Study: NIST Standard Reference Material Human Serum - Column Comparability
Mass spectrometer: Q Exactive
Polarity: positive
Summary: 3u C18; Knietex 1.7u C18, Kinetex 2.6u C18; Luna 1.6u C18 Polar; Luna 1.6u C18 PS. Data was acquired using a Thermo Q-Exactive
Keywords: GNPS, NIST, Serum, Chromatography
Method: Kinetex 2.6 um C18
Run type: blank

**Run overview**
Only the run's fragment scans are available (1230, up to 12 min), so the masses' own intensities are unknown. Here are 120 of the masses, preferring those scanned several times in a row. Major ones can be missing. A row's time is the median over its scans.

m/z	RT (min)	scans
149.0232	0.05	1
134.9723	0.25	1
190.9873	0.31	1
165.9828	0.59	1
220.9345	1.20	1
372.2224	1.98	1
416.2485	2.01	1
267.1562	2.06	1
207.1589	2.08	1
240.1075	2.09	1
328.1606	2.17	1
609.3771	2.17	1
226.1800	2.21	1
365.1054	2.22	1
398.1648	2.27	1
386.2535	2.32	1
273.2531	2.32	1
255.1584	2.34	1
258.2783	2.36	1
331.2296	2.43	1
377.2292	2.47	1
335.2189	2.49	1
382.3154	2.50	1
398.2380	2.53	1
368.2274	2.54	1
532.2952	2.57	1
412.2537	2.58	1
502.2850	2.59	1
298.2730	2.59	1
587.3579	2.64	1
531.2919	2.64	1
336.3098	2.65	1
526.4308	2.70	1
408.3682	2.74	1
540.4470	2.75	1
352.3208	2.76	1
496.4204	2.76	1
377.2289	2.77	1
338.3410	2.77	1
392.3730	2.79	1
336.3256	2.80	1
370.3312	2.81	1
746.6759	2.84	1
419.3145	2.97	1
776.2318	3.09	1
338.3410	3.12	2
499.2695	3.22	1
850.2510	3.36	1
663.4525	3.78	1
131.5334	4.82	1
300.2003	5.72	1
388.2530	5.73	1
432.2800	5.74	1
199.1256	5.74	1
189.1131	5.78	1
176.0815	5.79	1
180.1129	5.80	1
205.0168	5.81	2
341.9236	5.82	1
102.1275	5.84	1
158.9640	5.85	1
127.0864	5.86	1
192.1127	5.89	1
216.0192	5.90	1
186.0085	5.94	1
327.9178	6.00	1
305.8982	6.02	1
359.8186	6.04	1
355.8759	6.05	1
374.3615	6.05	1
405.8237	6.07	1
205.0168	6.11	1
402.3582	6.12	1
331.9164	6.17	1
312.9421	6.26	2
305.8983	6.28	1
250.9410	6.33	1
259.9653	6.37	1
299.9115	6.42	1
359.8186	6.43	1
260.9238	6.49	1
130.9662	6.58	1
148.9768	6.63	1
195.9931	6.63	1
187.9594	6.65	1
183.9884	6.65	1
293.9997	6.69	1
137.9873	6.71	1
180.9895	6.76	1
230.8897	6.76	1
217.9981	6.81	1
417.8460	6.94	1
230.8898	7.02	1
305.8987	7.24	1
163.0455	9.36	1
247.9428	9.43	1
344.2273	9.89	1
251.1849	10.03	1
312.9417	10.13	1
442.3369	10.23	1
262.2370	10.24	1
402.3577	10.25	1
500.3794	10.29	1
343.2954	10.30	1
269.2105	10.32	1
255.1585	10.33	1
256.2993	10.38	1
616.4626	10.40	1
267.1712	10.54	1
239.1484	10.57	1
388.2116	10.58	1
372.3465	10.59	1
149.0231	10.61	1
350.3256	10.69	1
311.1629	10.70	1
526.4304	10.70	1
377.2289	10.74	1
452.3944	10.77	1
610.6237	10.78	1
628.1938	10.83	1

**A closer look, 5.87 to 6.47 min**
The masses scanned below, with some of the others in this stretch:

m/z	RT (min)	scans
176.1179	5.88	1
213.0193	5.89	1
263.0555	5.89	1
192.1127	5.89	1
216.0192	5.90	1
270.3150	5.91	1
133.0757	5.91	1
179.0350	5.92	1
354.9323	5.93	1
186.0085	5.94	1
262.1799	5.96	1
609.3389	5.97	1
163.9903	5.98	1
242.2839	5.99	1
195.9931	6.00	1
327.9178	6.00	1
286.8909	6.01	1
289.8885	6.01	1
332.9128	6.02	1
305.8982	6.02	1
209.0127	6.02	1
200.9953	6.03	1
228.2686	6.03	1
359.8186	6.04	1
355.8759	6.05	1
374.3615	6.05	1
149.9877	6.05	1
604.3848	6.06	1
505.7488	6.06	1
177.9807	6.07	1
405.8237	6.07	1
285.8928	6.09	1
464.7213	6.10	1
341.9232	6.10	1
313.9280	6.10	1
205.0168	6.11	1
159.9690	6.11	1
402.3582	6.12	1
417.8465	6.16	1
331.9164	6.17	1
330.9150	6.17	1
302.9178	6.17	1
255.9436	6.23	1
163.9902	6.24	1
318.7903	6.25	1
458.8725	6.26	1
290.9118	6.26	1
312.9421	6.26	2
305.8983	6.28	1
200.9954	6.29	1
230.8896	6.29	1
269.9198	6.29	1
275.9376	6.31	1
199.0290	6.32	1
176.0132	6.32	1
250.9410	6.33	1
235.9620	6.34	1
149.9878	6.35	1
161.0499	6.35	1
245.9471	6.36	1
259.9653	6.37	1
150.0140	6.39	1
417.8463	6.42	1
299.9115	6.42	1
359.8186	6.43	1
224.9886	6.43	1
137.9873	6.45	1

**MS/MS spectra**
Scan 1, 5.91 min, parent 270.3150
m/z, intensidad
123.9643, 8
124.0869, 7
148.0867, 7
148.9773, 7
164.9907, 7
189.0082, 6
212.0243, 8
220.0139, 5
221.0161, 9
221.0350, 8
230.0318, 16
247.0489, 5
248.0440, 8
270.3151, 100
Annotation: Tentative composition C18H40N+.

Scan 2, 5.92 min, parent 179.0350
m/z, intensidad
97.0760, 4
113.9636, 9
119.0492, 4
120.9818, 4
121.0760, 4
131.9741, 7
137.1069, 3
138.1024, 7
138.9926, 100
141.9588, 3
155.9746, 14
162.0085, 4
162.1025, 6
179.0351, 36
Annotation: Probably not a sample metabolite as such: iron adduct ion, FeC3H13N3O2+. Confidence 0.97.

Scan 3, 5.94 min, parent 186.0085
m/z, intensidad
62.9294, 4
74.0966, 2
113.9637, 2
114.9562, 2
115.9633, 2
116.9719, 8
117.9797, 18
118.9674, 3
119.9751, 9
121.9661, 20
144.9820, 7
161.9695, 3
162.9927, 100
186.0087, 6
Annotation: Reads as inorganic or metal-containing ion. Confidence 0.80.

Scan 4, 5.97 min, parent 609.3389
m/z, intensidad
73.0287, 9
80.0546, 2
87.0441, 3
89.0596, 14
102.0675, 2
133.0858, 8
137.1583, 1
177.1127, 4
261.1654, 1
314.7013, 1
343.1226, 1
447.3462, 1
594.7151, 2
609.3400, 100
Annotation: [M+Na]+ of C34H50O8; best candidate, uncertain: Cc1cc(CCC(=O)OCCOCCOCCOC(=O)CCc2cc(C)c(O)c(C(C)(C)C)c2)cc(C(C)(C)C)c1O. Confidence 0.70. Likely class: Benzene and substituted derivatives. This ion alone may not settle the call.
Peak formulas, by exact mass: 73.0287 C3H5O2+; 87.0441 C4H7O2+; 609.3400 precursor

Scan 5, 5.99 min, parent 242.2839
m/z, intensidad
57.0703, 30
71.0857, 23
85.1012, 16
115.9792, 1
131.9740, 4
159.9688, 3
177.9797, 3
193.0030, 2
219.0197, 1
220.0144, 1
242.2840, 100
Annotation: The ion is C16H36N+. Confidence 1.00. Likely class: Organonitrogen compounds.
Peak formulas, by exact mass: 57.0703 C4H9+; 71.0857 C5H11+; 85.1012 C6H13+; 242.2840 precursor

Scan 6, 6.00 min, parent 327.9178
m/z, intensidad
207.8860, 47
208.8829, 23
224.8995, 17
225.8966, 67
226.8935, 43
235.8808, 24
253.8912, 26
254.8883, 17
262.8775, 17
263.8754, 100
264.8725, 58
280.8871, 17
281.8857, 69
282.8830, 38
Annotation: Reads as inorganic or metal-containing ion. Confidence 0.80.

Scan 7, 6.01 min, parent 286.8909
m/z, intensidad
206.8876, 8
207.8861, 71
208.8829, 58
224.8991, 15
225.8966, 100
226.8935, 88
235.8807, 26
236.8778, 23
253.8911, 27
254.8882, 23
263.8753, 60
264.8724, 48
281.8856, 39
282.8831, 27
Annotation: Reads as inorganic or metal-containing ion. Confidence 0.80.

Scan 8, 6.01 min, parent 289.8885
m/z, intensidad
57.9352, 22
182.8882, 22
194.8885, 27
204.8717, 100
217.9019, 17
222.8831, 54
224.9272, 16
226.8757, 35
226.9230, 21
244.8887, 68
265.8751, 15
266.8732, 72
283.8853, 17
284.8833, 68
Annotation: Reads as inorganic or metal-containing ion. Confidence 0.80.

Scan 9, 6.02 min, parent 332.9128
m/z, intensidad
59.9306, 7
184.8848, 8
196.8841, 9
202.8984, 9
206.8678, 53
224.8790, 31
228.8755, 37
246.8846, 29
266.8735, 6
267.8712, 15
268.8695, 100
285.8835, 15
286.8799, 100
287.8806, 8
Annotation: Reads as inorganic or metal-containing ion. Confidence 0.80.

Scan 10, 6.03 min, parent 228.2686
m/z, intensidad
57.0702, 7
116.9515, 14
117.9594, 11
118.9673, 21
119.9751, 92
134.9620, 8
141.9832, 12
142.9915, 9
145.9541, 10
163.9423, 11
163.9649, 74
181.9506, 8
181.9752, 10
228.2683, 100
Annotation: Tentative composition C15H34N+. This spectrum alone may not be enough to confirm it. Much of the strong signal is not assigned to this ion.

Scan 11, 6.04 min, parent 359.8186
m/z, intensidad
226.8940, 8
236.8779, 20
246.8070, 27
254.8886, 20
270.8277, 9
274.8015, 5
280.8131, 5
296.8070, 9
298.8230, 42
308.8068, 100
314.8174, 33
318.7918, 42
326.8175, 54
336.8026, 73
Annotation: Reads as inorganic or metal-containing ion. Confidence 0.80.

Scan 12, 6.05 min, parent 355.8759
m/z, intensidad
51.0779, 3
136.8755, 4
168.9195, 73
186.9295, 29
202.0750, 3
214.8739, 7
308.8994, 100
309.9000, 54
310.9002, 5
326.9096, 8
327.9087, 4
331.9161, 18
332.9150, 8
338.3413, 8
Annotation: Reads as inorganic or metal-containing ion. Confidence 0.80.

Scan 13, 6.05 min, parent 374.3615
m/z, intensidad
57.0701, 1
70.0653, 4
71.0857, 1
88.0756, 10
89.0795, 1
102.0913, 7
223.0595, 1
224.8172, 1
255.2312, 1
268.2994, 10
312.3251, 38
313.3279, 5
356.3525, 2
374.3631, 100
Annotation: [M+H]+ of C22H47NO3; a weak lead is 2-[hexadecyl-[2-(2-hydroxyethoxy)ethyl]amino]ethanol, CCCCCCCCCCCCCCCCN(CCO)CCOCCO or something close to it. Confidence 0.60.
Peak formulas, by exact mass: 70.0653 C4H8N+; 88.0756 C4H10NO+; 102.0913 C5H12NO+; 268.2994 C18H38N+; 312.3251 C20H42NO+; 356.3525 C22H46NO2+; 374.3631 precursor

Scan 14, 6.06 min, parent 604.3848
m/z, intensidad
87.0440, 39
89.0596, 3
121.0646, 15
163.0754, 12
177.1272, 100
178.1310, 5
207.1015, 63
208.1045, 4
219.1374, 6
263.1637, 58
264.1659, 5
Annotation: [M+NH4]+ of C34H50O8; best candidate, uncertain: Cc1cc(CCC(=O)OCCOCCOCCOC(=O)CCc2cc(C)c(O)c(C(C)(C)C)c2)cc(C(C)(C)C)c1O. Confidence 0.62. Likely class: Benzene and substituted derivatives.
Peak formulas, by exact mass: 87.0440 C4H7O2+; 121.0646 C8H9O+; 163.0754 C10H11O2+; 177.1272 C12H17O+; 207.1015 C12H15O3+; 219.1374 C14H19O2+; 263.1637 C16H23O3+
Chance of each structure for C34H50O8 [M+NH4]+: Cc1cc(CCC(=O)OCCOCCOCCOC(=O)CCc2cc(C)c(O)c(C(C)(C)C)c2)cc(C(C)(C)C)c1O 62%; none of these 38%

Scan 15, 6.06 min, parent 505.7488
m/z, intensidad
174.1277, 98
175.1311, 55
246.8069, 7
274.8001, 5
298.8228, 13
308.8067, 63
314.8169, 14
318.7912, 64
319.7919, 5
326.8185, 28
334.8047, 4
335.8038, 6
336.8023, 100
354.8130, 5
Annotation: Reads as inorganic or metal-containing ion. Confidence 0.65.

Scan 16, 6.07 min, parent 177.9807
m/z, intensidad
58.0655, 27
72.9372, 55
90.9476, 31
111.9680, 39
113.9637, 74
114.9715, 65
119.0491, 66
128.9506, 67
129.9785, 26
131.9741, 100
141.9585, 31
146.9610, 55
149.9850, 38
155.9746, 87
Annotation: Reads as inorganic or metal-containing ion. Confidence 0.80.

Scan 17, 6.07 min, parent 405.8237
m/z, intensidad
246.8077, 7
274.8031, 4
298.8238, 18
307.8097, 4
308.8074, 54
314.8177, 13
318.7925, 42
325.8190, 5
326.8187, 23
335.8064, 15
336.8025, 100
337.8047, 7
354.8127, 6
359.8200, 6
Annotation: Reads as inorganic or metal-containing ion. Confidence 0.80.

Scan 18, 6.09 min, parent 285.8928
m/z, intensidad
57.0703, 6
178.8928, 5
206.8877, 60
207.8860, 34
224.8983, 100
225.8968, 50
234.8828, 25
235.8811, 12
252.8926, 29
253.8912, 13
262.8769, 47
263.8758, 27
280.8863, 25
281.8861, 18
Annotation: Reads as inorganic or metal-containing ion. Confidence 0.80.

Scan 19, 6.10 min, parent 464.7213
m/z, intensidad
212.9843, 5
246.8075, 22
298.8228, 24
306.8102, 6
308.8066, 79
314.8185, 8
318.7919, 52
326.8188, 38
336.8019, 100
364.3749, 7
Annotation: Reads as inorganic or metal-containing ion. Confidence 0.80.

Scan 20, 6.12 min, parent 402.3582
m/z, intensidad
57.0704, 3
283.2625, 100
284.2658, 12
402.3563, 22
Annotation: Tentative composition C23H48NO4+. Confidence 0.76.
Peak formulas, by exact mass: 283.2625 C18H35O2+; 402.3563 precursor

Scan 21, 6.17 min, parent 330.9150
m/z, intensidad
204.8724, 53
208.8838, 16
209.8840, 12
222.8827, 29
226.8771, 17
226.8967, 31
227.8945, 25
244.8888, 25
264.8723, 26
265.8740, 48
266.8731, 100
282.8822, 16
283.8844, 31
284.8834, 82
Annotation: Reads as inorganic or metal-containing ion. Confidence 0.80.

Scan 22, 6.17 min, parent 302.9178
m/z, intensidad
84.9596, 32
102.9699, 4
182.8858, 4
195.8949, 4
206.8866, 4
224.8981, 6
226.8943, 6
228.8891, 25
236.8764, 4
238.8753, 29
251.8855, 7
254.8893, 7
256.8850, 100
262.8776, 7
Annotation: Reads as inorganic or metal-containing ion. Confidence 0.80.

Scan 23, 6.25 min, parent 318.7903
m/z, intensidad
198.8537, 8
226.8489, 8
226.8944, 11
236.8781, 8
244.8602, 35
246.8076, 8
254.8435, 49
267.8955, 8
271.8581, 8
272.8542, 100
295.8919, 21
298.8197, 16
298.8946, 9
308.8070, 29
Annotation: Reads as inorganic or metal-containing ion. Confidence 0.80.

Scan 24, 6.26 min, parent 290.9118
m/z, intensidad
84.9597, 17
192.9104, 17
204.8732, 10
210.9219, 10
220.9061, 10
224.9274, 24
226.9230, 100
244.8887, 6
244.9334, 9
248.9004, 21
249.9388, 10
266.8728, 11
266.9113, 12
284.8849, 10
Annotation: Reads as inorganic or metal-containing ion. Confidence 0.80.

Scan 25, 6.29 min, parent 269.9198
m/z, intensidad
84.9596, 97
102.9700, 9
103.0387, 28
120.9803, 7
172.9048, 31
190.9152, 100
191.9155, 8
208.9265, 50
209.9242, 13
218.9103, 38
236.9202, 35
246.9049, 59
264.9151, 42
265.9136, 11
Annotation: Reads as inorganic or metal-containing ion. Confidence 0.80.

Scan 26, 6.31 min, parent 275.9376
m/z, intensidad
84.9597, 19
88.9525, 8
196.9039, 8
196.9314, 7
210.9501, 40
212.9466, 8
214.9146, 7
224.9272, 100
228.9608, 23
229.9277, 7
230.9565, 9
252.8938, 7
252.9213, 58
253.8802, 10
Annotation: Tentative composition C10H5Cl3NO2+. Much of the strong signal is not assigned to this ion.

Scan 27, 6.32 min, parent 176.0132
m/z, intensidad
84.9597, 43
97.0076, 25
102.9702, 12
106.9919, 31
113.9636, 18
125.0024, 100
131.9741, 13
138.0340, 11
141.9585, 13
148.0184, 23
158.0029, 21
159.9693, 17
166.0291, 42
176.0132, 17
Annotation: Probably not a sample metabolite as such: calcium adduct ion, CaC6H6N3O+. Confidence 0.90.

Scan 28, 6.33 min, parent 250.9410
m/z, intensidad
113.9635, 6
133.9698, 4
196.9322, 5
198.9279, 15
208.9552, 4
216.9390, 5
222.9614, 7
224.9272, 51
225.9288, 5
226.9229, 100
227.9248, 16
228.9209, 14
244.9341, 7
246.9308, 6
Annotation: Reads as inorganic or metal-containing ion. Confidence 0.80.

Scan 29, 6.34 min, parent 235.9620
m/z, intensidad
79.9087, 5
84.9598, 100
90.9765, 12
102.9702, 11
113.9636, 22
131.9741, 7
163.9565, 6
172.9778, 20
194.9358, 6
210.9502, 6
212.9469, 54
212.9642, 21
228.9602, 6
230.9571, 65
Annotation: Reads as inorganic or metal-containing ion. Confidence 0.80.

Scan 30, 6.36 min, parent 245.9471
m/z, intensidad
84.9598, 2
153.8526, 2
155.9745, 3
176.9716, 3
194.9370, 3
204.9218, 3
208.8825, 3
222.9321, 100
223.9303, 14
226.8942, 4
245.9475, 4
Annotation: Reads as inorganic or metal-containing ion. Confidence 0.65.

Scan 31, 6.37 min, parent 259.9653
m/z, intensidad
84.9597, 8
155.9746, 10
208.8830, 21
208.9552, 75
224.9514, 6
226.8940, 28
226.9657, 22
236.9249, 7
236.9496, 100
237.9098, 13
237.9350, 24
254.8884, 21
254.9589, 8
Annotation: Reads as inorganic or metal-containing ion. Confidence 0.65.

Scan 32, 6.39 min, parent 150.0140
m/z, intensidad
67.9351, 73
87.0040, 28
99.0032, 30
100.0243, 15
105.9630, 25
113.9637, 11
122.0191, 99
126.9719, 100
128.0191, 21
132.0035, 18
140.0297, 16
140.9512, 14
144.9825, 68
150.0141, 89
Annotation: Reads as inorganic or metal-containing ion. This scan alone may not settle the call. Confidence 0.78.

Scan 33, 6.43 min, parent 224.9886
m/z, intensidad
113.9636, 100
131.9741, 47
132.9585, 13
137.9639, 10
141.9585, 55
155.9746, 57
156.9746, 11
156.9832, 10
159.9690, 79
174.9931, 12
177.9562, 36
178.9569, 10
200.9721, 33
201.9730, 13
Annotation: Reads as inorganic or metal-containing ion. Confidence 0.80.

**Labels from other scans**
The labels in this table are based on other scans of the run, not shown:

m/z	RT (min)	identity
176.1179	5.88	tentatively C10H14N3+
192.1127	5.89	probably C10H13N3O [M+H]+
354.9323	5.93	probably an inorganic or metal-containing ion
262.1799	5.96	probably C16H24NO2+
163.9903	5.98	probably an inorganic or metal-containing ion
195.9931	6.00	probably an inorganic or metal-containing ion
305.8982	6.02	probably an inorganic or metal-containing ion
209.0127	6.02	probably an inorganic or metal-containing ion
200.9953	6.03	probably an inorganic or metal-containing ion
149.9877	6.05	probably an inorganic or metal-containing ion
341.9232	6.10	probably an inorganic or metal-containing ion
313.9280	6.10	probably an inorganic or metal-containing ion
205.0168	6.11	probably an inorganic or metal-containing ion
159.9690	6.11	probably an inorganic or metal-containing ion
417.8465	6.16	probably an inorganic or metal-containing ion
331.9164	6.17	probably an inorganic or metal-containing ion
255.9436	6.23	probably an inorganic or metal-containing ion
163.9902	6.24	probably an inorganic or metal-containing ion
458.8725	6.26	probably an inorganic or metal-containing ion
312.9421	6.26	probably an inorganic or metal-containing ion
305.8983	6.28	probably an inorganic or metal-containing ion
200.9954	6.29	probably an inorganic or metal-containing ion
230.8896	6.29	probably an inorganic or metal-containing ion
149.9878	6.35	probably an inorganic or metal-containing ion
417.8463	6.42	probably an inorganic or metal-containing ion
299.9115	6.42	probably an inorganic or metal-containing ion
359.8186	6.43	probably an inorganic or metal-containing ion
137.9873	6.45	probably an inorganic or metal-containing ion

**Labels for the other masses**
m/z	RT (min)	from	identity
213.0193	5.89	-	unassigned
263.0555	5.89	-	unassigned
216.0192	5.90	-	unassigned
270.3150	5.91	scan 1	tentatively C18H40N+
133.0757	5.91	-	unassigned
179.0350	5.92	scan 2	probably an iron adduct ion
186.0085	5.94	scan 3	probably an inorganic or metal-containing ion
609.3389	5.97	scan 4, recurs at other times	tentatively Cc1cc(CCC(=O)OCCOCCOCCOC(=O)CCc2cc(C)c(O)c(C(C)(C)C)c2)cc(C(C)(C)C)c1O, C34H50O8 [M+Na]+, usually a lab contaminant (perhaps background, or a peak's tail)
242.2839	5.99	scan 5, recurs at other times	C16H36N+ (perhaps background, or a peak's tail)
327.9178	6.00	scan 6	probably an inorganic or metal-containing ion
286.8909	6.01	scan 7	probably an inorganic or metal-containing ion
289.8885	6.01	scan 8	probably an inorganic or metal-containing ion
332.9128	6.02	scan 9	probably an inorganic or metal-containing ion
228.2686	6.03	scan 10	tentatively C15H34N+ (the spectrum may be mixed)
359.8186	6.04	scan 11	probably an inorganic or metal-containing ion
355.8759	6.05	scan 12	probably an inorganic or metal-containing ion
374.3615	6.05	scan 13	tentatively 2-[hexadecyl-[2-(2-hydroxyethoxy)ethyl]amino]ethanol or an isomer, C22H47NO3 [M+H]+, usually a lab contaminant
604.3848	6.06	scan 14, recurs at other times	tentatively Cc1cc(CCC(=O)OCCOCCOCCOC(=O)CCc2cc(C)c(O)c(C(C)(C)C)c2)cc(C(C)(C)C)c1O, C34H50O8 [M+NH4]+, usually a lab contaminant (perhaps background, or a peak's tail)
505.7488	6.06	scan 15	probably an inorganic or metal-containing ion
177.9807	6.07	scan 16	probably an inorganic or metal-containing ion
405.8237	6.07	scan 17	probably an inorganic or metal-containing ion
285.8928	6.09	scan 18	probably an inorganic or metal-containing ion
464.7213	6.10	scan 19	probably an inorganic or metal-containing ion
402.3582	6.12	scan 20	tentatively C23H48NO4+
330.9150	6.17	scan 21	probably an inorganic or metal-containing ion
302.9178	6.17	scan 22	probably an inorganic or metal-containing ion
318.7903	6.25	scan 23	probably an inorganic or metal-containing ion
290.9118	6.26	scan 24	probably an inorganic or metal-containing ion
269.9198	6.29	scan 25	probably an inorganic or metal-containing ion
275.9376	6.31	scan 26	tentatively C10H5Cl3NO2+ (the spectrum may be mixed)
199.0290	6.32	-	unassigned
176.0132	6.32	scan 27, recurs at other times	probably a calcium adduct ion (perhaps background, or a peak's tail)
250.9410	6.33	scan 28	probably an inorganic or metal-containing ion
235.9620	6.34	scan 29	probably an inorganic or metal-containing ion
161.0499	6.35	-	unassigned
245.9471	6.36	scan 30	probably an inorganic or metal-containing ion
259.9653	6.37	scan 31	probably an inorganic or metal-containing ion
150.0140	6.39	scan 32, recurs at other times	probably an inorganic or metal-containing ion (perhaps background, or a peak's tail)
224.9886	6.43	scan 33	probably an inorganic or metal-containing ion